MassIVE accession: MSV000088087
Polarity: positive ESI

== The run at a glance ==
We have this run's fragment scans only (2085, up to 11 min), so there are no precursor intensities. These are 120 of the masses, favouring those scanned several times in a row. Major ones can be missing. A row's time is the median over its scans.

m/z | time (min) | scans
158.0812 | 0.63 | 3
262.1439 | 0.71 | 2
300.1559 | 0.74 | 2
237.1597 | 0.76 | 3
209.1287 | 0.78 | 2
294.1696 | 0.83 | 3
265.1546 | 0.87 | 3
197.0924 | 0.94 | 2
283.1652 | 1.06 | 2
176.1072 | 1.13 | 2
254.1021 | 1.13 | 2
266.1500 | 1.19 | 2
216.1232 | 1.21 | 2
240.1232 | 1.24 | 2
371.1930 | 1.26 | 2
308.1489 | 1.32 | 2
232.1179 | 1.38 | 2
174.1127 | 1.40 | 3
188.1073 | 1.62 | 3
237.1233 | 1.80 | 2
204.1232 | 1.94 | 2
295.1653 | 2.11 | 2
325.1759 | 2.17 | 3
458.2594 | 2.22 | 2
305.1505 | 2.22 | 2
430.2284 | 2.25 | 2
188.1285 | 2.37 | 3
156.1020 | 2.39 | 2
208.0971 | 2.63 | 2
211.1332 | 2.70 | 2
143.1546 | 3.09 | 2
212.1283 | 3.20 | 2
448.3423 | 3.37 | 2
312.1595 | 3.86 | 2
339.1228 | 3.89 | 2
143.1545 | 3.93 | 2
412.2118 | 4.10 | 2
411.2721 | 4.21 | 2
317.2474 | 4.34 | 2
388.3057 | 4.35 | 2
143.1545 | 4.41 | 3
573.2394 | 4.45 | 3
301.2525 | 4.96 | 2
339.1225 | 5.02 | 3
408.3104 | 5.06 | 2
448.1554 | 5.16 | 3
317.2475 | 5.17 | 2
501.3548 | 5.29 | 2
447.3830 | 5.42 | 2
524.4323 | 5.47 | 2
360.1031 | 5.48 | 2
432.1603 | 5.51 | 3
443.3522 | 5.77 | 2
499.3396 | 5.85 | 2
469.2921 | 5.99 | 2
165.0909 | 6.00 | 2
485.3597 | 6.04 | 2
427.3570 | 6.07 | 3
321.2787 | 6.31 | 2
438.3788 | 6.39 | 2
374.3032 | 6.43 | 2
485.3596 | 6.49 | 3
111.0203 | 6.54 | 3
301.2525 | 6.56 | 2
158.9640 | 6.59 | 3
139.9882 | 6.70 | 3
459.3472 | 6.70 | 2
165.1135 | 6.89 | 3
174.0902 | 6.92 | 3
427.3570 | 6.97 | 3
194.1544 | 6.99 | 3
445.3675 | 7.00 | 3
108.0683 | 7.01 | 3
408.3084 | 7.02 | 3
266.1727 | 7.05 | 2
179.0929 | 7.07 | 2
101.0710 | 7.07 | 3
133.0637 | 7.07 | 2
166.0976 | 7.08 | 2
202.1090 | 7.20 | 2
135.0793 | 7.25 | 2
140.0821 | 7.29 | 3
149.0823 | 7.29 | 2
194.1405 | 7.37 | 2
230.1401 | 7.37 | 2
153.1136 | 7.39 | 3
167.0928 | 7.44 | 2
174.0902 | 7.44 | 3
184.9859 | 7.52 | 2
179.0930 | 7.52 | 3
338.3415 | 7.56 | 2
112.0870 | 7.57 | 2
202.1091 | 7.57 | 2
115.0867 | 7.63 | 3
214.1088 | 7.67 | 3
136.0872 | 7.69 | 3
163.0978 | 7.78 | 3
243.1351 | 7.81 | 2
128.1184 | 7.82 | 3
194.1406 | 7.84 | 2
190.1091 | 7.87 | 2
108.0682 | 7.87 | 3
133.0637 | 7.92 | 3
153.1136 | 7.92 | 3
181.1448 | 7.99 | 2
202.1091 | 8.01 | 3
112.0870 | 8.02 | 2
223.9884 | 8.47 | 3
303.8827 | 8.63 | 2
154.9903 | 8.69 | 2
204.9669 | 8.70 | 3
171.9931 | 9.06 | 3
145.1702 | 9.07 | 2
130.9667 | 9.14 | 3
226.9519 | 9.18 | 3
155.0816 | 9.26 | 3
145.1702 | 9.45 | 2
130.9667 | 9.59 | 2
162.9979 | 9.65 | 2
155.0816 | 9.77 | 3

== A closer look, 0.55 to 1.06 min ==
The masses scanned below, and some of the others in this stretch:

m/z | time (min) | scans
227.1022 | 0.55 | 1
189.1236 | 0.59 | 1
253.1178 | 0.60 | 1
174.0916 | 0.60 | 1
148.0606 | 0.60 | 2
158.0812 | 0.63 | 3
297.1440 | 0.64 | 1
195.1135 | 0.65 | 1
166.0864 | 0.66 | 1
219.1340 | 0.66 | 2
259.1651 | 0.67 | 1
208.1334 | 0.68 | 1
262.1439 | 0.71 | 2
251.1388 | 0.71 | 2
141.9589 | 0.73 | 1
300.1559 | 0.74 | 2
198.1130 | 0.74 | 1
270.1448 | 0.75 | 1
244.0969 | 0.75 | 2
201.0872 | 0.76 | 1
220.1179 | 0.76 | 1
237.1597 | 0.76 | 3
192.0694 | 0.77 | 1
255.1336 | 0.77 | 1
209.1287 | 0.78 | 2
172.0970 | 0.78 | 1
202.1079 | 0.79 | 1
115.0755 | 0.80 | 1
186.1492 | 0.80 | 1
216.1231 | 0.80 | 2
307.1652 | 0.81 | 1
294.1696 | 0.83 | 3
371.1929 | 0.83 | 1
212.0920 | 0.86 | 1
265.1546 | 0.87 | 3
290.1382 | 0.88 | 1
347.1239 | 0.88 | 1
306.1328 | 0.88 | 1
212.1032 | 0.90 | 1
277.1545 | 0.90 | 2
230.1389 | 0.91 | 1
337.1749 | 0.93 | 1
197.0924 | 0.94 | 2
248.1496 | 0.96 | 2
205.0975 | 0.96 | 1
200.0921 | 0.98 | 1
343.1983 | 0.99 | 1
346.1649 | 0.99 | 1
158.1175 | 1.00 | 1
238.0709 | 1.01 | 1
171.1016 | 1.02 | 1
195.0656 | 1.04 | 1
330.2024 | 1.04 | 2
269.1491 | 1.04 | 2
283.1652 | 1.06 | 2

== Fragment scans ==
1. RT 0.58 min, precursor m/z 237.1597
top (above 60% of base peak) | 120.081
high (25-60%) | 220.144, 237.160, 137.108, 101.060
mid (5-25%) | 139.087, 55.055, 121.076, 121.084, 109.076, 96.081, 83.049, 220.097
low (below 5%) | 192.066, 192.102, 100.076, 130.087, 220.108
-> Likely formula C13H20N2O2 ([M+H]+, ion C13H21N2O2+).
Peaks: 237.160 = C13H21N2O2+ (precursor) | 192.102 = C11H14NO2+ loss of C2H7N | 139.087 = C7H11N2O+ loss of C6H10O | 137.108 = C8H13N2+ loss of C5H8O2 | 130.087 = C6H12NO2+ loss of C7H9N | 121.076 = C7H9N2+ loss of C6H12O2 | 120.081 = C8H10N+ loss of C5H11NO2 | 109.076 = C6H9N2+ loss of C7H12O2 | 101.060 = C5H9O2+ loss of C8H12N2 | 100.076 = C5H10NO+ loss of C8H11NO | 96.081 = C6H10N+ loss of C7H11NO2 | 83.049 = C5H7O+ loss of C8H14N2O | 55.055 = C4H7+ loss of C9H14N2O2

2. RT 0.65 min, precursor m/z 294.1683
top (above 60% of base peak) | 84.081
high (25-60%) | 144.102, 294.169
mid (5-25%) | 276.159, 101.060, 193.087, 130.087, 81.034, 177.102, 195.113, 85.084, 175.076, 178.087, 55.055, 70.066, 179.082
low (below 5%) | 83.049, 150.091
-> Neutral losses: H2O to 276.159. By mass alone: 144.102 C7H14NO2+, 130.087 C6H12NO2+, 101.060 C5H9O2+, 84.081 C5H10N+, 81.034 C5H5O+, 70.066 C4H8N+, 55.055 C4H7+. Commonly read as 84.081 (lysine or pipecolate immonium), though other structures fit. Formula: undetermined. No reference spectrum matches.

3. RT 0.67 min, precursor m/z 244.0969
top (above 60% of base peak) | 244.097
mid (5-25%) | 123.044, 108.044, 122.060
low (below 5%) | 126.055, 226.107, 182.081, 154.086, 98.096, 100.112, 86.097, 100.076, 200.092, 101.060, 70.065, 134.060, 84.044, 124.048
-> Likely formula C14H13NO3 ([M+H]+, ion C14H14NO3+).
Peaks: 244.097 = C14H14NO3+ (precursor) | 134.060 = C8H8NO+ loss of C6H6O2 | 126.055 = C6H8NO2+ loss of C8H6O | 123.044 = C7H7O2+ loss of C7H7NO | 122.060 = C7H8NO+ loss of C7H6O2 | 108.044 = C6H6NO+ loss of C8H8O2 | 101.060 = C5H9O2+ loss of C9H5NO | 84.044 = C4H6NO+ loss of C10H8O2 | 70.065 = C4H8N+ loss of C10H6O3

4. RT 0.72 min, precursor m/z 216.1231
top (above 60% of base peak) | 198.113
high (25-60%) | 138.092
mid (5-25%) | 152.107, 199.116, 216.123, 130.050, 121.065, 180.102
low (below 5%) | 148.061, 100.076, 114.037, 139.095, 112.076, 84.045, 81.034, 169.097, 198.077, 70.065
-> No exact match. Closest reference: swainsonine, OC1CN2CCCC(O)C2C1O ([M+H]+ 174.1125), shifted by +42.0106 (+C2H2O). That gives C10H17NO4 ([M+H]+). Treat the relationship as a lead only.
Peaks: 216.123 = C10H18NO4+ (precursor) | 198.113 = C10H16NO3+ loss of H2O | 180.102 = C10H14NO2+ loss of 2 H2O | 152.107 = C9H14NO+ loss of CH2O2 + H2O | 138.092 = C8H12NO+ loss of C2H6O3 | 121.065 = C8H9O+ | 112.076 = C6H10NO+ loss of C4H8O3 | 100.076 = C5H10NO+ loss of C5H8O3 | 70.065 = C4H8N+ loss of C6H10O4

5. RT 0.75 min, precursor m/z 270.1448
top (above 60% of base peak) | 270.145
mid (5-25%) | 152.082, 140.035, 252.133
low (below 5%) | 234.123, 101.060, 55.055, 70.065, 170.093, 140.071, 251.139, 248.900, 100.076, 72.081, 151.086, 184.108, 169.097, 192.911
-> Tentative composition C12H20N3O4+.
Peaks: 270.145 = C12H20N3O4+ (precursor) | 234.123 = C12H16N3O2+ loss of 2 H2O | 184.108 = C8H14N3O2+ loss of C4H6O2 | 170.093 = C7H12N3O2+ loss of C5H8O2 | 169.097 = C8H13N2O2+ loss of C4H7NO2 | 152.082 = C7H10N3O+ loss of C5H10O3 | 151.086 = C8H11N2O+ loss of C4H9NO3 | 140.071 = C7H10NO2+ loss of C5H10N2O2 | 140.035 = C6H6NO3+ loss of C6H14N2O | 101.060 = C5H9O2+ loss of C7H11N3O2 | 100.076 = C5H10NO+ loss of C7H10N2O3 | 72.081 = C4H10N+ loss of C8H10N2O4 | 70.065 = C4H8N+ | 55.055 = C4H7+

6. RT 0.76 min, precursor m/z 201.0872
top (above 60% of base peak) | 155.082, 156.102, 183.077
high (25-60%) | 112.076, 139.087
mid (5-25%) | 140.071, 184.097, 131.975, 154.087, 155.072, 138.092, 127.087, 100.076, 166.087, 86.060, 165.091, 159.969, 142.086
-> Likely formula C8H12N2O4 ([M+H]+, ion C8H13N2O4+).
Peaks: 183.077 = C8H11N2O3+ loss of H2O | 155.082 = C7H11N2O2+ loss of CH2O2 | 142.086 = C7H12NO2+ loss of CHNO2 | 140.071 = C7H10NO2+ loss of CH3NO2 | 139.087 = C7H11N2O+ loss of CH2O3 | 127.087 = C6H11N2O+ loss of C2H2O3 | 112.076 = C6H10NO+ loss of C2H3NO3 | 100.076 = C5H10NO+ loss of C3H3NO3 | 86.060 = C4H8NO+ loss of C4H5NO3

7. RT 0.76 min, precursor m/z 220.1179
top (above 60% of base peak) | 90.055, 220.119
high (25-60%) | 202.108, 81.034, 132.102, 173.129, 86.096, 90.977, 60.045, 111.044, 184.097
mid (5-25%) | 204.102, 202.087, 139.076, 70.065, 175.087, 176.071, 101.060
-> Tentatively pantothenic acid, CC(C)(CO)C(O)C(=O)NCCC(=O)O (C9H17NO5, [M+H]+).
Candidates for C9H17NO5 [M+H]+, with the chance of each: pantothenic acid, CC(C)(CO)C(O)C(=O)NCCC(=O)O (0.58) | 2-[(2,4-dihydroxy-3,3-dimethylbutanoyl)amino]propanoic acid, CC(NC(=O)C(O)C(C)(C)CO)C(=O)O (0.03) | not listed (0.39)
Peaks: 220.119 = C9H18NO5+ (precursor) | 202.108 = C9H16NO4+ loss of H2O | 184.097 = C9H14NO3+ loss of 2 H2O | 139.076 = C8H11O2+ | 132.102 = C6H14NO2+ loss of C3H4O3 | 111.044 = C6H7O2+ | 101.060 = C5H9O2+ loss of C4H9NO3 | 90.055 = C3H8NO2+ loss of C6H10O3 | 86.096 = C5H12N+ loss of C4H6O5 | 81.034 = C5H5O+ | 70.065 = C4H8N+ loss of C5H10O5 | 60.045 = C2H6NO+ loss of C7H12O4

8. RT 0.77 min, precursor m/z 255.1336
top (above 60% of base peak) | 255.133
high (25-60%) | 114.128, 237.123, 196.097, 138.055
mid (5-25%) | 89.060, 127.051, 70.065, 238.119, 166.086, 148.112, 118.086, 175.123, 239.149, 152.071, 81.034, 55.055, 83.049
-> Likely formula C12H18N2O4 ([M+H]+, ion C12H19N2O4+).
Peaks: 255.133 = C12H19N2O4+ (precursor) | 237.123 = C12H17N2O3+ loss of H2O | 196.097 = C10H14NO3+ loss of C2H5NO | 175.123 = C11H15N2+ loss of CH4O4 | 166.086 = C9H12NO2+ loss of C3H7NO2 | 152.071 = C8H10NO2+ loss of C4H9NO2 | 148.112 = C10H14N+ loss of C2H5NO4 | 138.055 = C7H8NO2+ loss of C5H11NO2 | 127.051 = C5H7N2O2+ loss of C7H12O2 | 118.086 = C5H12NO2+ loss of C7H7NO2 | 114.128 = C7H16N+ loss of C5H3NO4 | 89.060 = C4H9O2+ loss of C8H10N2O2 | 83.049 = C5H7O+ loss of C7H12N2O3 | 81.034 = C5H5O+ loss of C7H14N2O3 | 70.065 = C4H8N+ loss of C8H11NO4 | 55.055 = C4H7+

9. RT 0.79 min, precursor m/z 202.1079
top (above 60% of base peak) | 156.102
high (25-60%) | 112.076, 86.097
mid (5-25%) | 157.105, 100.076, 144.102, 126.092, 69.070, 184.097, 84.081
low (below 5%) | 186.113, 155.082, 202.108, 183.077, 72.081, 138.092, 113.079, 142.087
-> Ion formula C9H16NO4+; adduct and structure open. Class: Carboxylic acids and derivatives.
Peaks: 202.108 = C9H16NO4+ (precursor) | 184.097 = C9H14NO3+ loss of H2O | 156.102 = C8H14NO2+ loss of CH2O2 | 144.102 = C7H14NO2+ loss of C2H2O2 | 126.092 = C7H12NO+ loss of C2H4O3 | 112.076 = C6H10NO+ loss of C3H6O3 | 100.076 = C5H10NO+ loss of C4H6O3 | 86.097 = C5H12N+ loss of C4H4O4 | 84.081 = C5H10N+ loss of C4H6O4 | 69.070 = C5H9+ loss of C4H7NO4

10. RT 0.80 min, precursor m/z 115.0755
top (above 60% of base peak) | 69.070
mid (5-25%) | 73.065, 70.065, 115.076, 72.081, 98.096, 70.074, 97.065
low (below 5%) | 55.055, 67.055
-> Gamma-Caprolactone, C6H10O2, [M+H]+, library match (level 2). SMILES CCC1CCC(=O)O1. (Organoheterocyclic compounds / Lactones).
Peaks: 115.076 = C6H11O2+ (precursor) | 97.065 = C6H9O+ loss of H2O | 73.065 = C4H9O+ loss of C2H2O | 69.070 = C5H9+ loss of CH2O2 | 67.055 = C5H7+ loss of CH4O2 | 55.055 = C4H7+ loss of C2H4O2

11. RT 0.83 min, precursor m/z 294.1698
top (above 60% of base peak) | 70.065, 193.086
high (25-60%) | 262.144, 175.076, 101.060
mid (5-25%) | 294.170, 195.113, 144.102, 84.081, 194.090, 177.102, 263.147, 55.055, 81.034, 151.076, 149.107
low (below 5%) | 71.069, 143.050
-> Ion formula C16H24NO4+; adduct and structure open.
Peaks: 294.170 = C16H24NO4+ (precursor) | 262.144 = C15H20NO3+ loss of CH4O | 193.086 = C11H13O3+ loss of C5H11NO | 175.076 = C11H11O2+ loss of C5H13NO2 | 151.076 = C9H11O2+ loss of C7H13NO2 | 144.102 = C7H14NO2+ loss of C9H10O2 | 143.050 = C10H7O+ | 101.060 = C5H9O2+ loss of C11H15NO2 | 84.081 = C5H10N+ | 81.034 = C5H5O+ | 70.065 = C4H8N+ | 55.055 = C4H7+

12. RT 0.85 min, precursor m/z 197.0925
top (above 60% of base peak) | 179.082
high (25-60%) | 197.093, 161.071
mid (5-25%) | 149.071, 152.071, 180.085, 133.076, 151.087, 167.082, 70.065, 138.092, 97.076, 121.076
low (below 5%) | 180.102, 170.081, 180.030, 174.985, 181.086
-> Ion formula C9H13N2O3+; adduct and structure open.
Peaks: 197.093 = C9H13N2O3+ (precursor) | 179.082 = C9H11N2O2+ loss of H2O | 167.082 = C8H11N2O2+ loss of CH2O | 161.071 = C9H9N2O+ loss of 2 H2O | 152.071 = C8H10NO2+ loss of CH3NO | 151.087 = C8H11N2O+ loss of CH2O2 | 149.071 = C8H9N2O+ loss of CH4O2 | 138.092 = C8H12NO+ loss of CHNO2 | 133.076 = C8H9N2+ loss of CH2O2 + H2O | 121.076 = C7H9N2+ loss of C2H4O3 | 97.076 = C5H9N2+ loss of C4H4O3 | 70.065 = C4H8N+ loss of C5H5NO3

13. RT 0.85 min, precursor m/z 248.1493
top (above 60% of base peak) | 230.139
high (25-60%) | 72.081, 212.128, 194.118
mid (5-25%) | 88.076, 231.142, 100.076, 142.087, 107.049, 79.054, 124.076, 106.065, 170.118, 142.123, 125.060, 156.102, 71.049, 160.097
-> Likely formula C11H21NO5 ([M+H]+, ion C11H22NO5+).
Peaks: 230.139 = C11H20NO4+ loss of H2O | 212.128 = C11H18NO3+ loss of 2 H2O | 194.118 = C11H16NO2+ loss of 3 H2O | 170.118 = C9H16NO2+ loss of C2H6O3 | 160.097 = C7H14NO3+ loss of C4H8O2 | 156.102 = C8H14NO2+ loss of C3H8O3 | 142.123 = C8H16NO+ loss of C3H6O4 | 142.087 = C7H12NO2+ loss of C4H10O3 | 125.060 = C7H9O2+ | 124.076 = C7H10NO+ | 107.049 = C7H7O+ | 106.065 = C7H8N+ | 100.076 = C5H10NO+ loss of C6H12O4 | 88.076 = C4H10NO+ loss of C7H12O4 | 79.054 = C6H7+ | 72.081 = C4H10N+ loss of C7H12O5 | 71.049 = C4H7O+ loss of C7H15NO4

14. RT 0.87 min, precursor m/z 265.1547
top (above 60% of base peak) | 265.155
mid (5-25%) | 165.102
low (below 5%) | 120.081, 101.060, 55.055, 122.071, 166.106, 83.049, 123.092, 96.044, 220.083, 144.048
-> Ion formula C14H21N2O3+; adduct and structure open.
Peaks: 265.155 = C14H21N2O3+ (precursor) | 165.102 = C9H13N2O+ loss of C5H8O2 | 120.081 = C8H10N+ loss of C6H11NO3 | 101.060 = C5H9O2+ loss of C9H12N2O | 83.049 = C5H7O+ loss of C9H14N2O2 | 55.055 = C4H7+

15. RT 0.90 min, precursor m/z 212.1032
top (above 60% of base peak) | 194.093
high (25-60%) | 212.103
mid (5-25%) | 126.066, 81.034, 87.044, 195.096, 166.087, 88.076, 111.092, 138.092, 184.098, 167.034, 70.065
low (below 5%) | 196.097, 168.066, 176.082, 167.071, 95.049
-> Likely formula C9H13N3O3 ([M+H]+, ion C9H14N3O3+). Class: Carboxylic acids and derivatives.
Peaks: 212.103 = C9H14N3O3+ (precursor) | 194.093 = C9H12N3O2+ loss of H2O | 138.092 = C8H12NO+ loss of CH2N2O2 | 126.066 = C5H8N3O+ loss of C4H6O2 | 111.092 = C6H11N2+ loss of C3H3NO3 | 88.076 = C4H10NO+ loss of C5H4N2O2 | 87.044 = C4H7O2+ loss of C5H7N3O | 81.034 = C5H5O+ loss of C4H9N3O2 | 70.065 = C4H8N+ loss of C5H6N2O3

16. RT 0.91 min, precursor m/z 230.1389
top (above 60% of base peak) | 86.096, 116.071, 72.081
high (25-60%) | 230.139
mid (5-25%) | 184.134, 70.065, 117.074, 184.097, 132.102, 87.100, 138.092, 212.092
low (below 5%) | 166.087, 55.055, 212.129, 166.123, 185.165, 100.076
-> Comes out with scan 13, and together they fit one molecule, C11H21NO5, as [M+H]+ there and [M+H-H2O]+ here. The ion is then C11H20NO4+.
Peaks: 230.139 = C11H20NO4+ (precursor) | 184.134 = C10H18NO2+ loss of CH2O2 | 184.097 = C9H14NO3+ loss of C2H6O | 166.087 = C9H12NO2+ | 138.092 = C8H12NO+ loss of C3H8O3 | 132.102 = C6H14NO2+ loss of C5H6O2 | 116.071 = C5H10NO2+ loss of C6H10O2 | 86.096 = C5H12N+ loss of C6H8O4 | 72.081 = C4H10N+ loss of C7H10O4 | 70.065 = C4H8N+ loss of C7H12O4

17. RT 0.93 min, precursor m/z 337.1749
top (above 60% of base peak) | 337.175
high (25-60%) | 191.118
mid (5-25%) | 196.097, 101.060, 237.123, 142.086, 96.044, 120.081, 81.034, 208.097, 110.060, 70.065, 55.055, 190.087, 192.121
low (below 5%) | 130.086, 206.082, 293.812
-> Neutral losses: C6H10O4 to 191.118. By mass alone: 142.086 C7H12NO2+, 130.086 C6H12NO2+, 120.081 C8H10N+, 110.060 C6H8NO+, 101.060 C5H9O2+, 96.044 C5H6NO+, 81.034 C5H5O+, 70.065 C4H8N+, 55.055 C4H7+. Commonly read as 120.081 (phenylalanine immonium), 70.065 (proline immonium), though other structures fit. Ranked ion formulas (unconfirmed): C17H25N2O5+ 0.10. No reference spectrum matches.

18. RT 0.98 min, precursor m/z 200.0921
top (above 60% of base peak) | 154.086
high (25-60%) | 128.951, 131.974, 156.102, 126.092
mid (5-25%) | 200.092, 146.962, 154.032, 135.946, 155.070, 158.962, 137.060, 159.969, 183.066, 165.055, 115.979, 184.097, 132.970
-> Tentative composition C9H14NO4+. Class: Carboxylic acids and derivatives.
Peaks: 200.092 = C9H14NO4+ (precursor) | 183.066 = C9H11O4+ loss of NH3 | 165.055 = C9H9O3+ loss of H2O + NH3 | 156.102 = C8H14NO2+ loss of CO2 | 155.070 = C8H11O3+ loss of CH3NO | 154.086 = C8H12NO2+ loss of CH2O2 | 137.060 = C8H9O2+ loss of CH5NO2 | 126.092 = C7H12NO+ loss of C2H2O3

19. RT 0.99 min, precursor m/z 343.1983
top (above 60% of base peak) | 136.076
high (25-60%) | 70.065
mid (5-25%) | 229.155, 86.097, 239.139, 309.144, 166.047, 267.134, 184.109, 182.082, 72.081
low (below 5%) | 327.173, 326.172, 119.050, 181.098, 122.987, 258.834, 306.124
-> Likely formula C15H26N4O5 ([M+H]+, ion C15H27N4O5+).
Peaks: 267.134 = C13H19N2O4+ loss of C2H8N2O | 239.139 = C12H19N2O3+ loss of C3H8N2O2 | 229.155 = C11H21N2O3+ loss of C4H6N2O2 | 184.109 = C8H14N3O2+ loss of C7H13NO3 | 182.082 = C9H12NO3+ loss of C6H15N3O2 | 136.076 = C8H10NO+ | 86.097 = C5H12N+ | 72.081 = C4H10N+ | 70.065 = C4H8N+

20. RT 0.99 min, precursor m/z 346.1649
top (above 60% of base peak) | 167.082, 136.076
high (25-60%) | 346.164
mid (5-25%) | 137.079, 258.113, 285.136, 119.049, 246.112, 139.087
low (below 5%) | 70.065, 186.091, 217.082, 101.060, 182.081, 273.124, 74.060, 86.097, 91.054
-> Tentative composition C19H24NO5+. A better scan would help confirm this.

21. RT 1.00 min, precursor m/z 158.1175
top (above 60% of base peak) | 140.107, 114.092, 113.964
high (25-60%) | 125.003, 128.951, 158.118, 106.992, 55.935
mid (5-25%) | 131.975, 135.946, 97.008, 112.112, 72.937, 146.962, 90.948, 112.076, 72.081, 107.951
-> Ion formula C8H16NO2+; adduct and structure open. Some main peaks are unassigned, so the spectrum may be mixed.

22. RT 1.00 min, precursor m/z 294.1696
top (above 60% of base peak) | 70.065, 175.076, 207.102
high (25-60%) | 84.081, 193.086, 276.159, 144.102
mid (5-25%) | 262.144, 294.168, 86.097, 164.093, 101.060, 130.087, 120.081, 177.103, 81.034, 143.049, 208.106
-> Ion formula C16H24NO4+; adduct and structure open.
Peaks: 294.168 = C16H24NO4+ (precursor) | 276.159 = C16H22NO3+ loss of H2O | 262.144 = C15H20NO3+ loss of CH4O | 207.102 = C12H15O3+ loss of C4H9NO | 193.086 = C11H13O3+ loss of C5H11NO | 175.076 = C11H11O2+ loss of C5H13NO2 | 144.102 = C7H14NO2+ loss of C9H10O2 | 143.049 = C10H7O+ | 130.087 = C6H12NO2+ loss of C10H12O2 | 120.081 = C8H10N+ loss of C8H14O4 | 101.060 = C5H9O2+ loss of C11H15NO2 | 86.097 = C5H12N+ | 84.081 = C5H10N+ | 81.034 = C5H5O+ | 70.065 = C4H8N+

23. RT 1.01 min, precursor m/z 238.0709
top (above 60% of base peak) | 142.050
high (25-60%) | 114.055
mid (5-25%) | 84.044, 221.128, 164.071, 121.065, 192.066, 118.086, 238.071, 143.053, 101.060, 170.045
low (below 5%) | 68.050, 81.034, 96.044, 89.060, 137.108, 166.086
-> Tentatively O=C(CN1C(=O)CCC1C(=O)O)c1ccco1 (C11H11NO5, [M+H]+). Class: Carboxylic acids and derivatives.
Candidates for C11H11NO5 [M+H]+, with the chance of each: O=C(CN1C(=O)CCC1C(=O)O)c1ccco1 (0.68) | not listed (0.32)
Peaks: 238.071 = C11H12NO5+ (precursor) | 192.066 = C10H10NO3+ loss of CH2O2 | 170.045 = C7H8NO4+ loss of C4H4O | 164.071 = C9H10NO2+ loss of C2H2O3 | 142.050 = C6H8NO3+ loss of C5H4O2 | 121.065 = C8H9O+ loss of C3H3NO4 | 114.055 = C5H8NO2+ loss of C6H4O3 | 101.060 = C5H9O2+ loss of C6H3NO3 | 84.044 = C4H6NO+ loss of C7H6O4 | 68.050 = C4H6N+ loss of C7H6O5

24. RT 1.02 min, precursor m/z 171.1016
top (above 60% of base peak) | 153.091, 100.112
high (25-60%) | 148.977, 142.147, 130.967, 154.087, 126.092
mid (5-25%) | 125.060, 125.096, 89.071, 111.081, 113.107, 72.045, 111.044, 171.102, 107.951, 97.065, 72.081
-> Tentative composition C9H15O3+. Some main peaks are unassigned, so the spectrum may be mixed.

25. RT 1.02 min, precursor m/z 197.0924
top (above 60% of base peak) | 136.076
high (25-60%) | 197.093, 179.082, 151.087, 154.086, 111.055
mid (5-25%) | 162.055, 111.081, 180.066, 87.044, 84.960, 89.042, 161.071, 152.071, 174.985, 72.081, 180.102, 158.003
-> Ion formula C9H13N2O3+; adduct and structure open.
Peaks: 197.093 = C9H13N2O3+ (precursor) | 180.066 = C9H10NO3+ loss of NH3 | 179.082 = C9H11N2O2+ loss of H2O | 162.055 = C9H8NO2+ loss of H2O + NH3 | 161.071 = C9H9N2O+ loss of 2 H2O | 154.086 = C8H12NO2+ loss of HNCO | 152.071 = C8H10NO2+ loss of CH3NO | 151.087 = C8H11N2O+ loss of CH2O2 | 136.076 = C8H10NO+ loss of CH3NO2 | 111.081 = C7H11O+ loss of C2H2N2O2 | 111.055 = C5H7N2O+ loss of C4H6O2 | 87.044 = C4H7O2+ loss of C5H6N2O | 72.081 = C4H10N+ loss of C5H3NO3

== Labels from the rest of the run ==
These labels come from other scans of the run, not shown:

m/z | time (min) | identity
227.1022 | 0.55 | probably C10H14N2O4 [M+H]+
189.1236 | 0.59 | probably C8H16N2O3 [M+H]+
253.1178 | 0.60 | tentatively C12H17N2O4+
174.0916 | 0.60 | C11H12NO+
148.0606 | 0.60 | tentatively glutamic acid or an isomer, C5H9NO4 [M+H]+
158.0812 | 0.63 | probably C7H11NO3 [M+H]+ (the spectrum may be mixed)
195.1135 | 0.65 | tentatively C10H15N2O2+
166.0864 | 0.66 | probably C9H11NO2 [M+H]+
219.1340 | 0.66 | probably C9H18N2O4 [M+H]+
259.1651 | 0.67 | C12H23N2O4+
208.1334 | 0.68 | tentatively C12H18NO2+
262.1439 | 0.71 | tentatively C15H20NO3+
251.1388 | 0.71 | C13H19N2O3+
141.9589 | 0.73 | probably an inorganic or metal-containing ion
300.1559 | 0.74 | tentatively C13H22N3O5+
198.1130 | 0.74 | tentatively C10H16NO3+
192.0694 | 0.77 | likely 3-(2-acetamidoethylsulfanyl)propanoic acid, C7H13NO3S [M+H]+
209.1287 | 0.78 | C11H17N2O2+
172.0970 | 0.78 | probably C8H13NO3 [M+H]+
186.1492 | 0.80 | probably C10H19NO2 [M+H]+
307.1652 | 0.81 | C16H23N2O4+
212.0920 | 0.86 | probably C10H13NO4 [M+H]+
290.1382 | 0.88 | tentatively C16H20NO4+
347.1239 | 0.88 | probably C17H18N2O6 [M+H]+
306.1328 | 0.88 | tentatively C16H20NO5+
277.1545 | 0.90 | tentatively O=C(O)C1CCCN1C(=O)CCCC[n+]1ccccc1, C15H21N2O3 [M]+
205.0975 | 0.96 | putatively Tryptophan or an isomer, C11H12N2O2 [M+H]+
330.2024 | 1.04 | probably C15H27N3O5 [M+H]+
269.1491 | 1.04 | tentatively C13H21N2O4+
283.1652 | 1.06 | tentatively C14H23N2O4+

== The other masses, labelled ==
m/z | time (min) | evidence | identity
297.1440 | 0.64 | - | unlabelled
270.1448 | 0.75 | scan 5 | tentatively C12H20N3O4+
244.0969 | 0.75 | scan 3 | probably C14H13NO3 [M+H]+
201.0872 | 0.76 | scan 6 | probably C8H12N2O4 [M+H]+
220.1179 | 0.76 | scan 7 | tentatively pantothenic acid, C9H17NO5 [M+H]+
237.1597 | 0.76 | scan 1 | probably C13H20N2O2 [M+H]+
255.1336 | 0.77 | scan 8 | probably C12H18N2O4 [M+H]+
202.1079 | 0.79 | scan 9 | C9H16NO4+
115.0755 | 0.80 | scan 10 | putatively Gamma-Caprolactone, C6H10O2 [M+H]+
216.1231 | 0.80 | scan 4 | probably C10H17NO4 [M+H]+
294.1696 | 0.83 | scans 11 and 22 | C16H24NO4+
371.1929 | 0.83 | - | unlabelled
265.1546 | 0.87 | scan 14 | C14H21N2O3+
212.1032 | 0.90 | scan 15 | probably C9H13N3O3 [M+H]+
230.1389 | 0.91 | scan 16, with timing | probably [M+H-H2O]+ of the molecule that gives 248.1496 (C11H21NO5)
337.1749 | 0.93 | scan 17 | unlabelled
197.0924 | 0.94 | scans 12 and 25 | C9H13N2O3+
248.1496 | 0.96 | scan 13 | probably C11H21NO5 [M+H]+
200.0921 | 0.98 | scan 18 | tentatively C9H14NO4+
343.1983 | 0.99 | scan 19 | probably C15H26N4O5 [M+H]+
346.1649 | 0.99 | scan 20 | tentatively C19H24NO5+
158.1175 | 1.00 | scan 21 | probably C8H16NO2+ (the spectrum may be mixed)
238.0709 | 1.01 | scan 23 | tentatively O=C(CN1C(=O)CCC1C(=O)O)c1ccco1, C11H11NO5 [M+H]+
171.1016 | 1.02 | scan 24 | tentatively C9H15O3+ (the spectrum may be mixed)
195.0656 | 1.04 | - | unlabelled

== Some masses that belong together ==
- At 0.96 min, 2 masses probably come from one molecule, C11H21NO5: 248.1496 [M+H]+ and 230.1389 [M+H-H2O]+.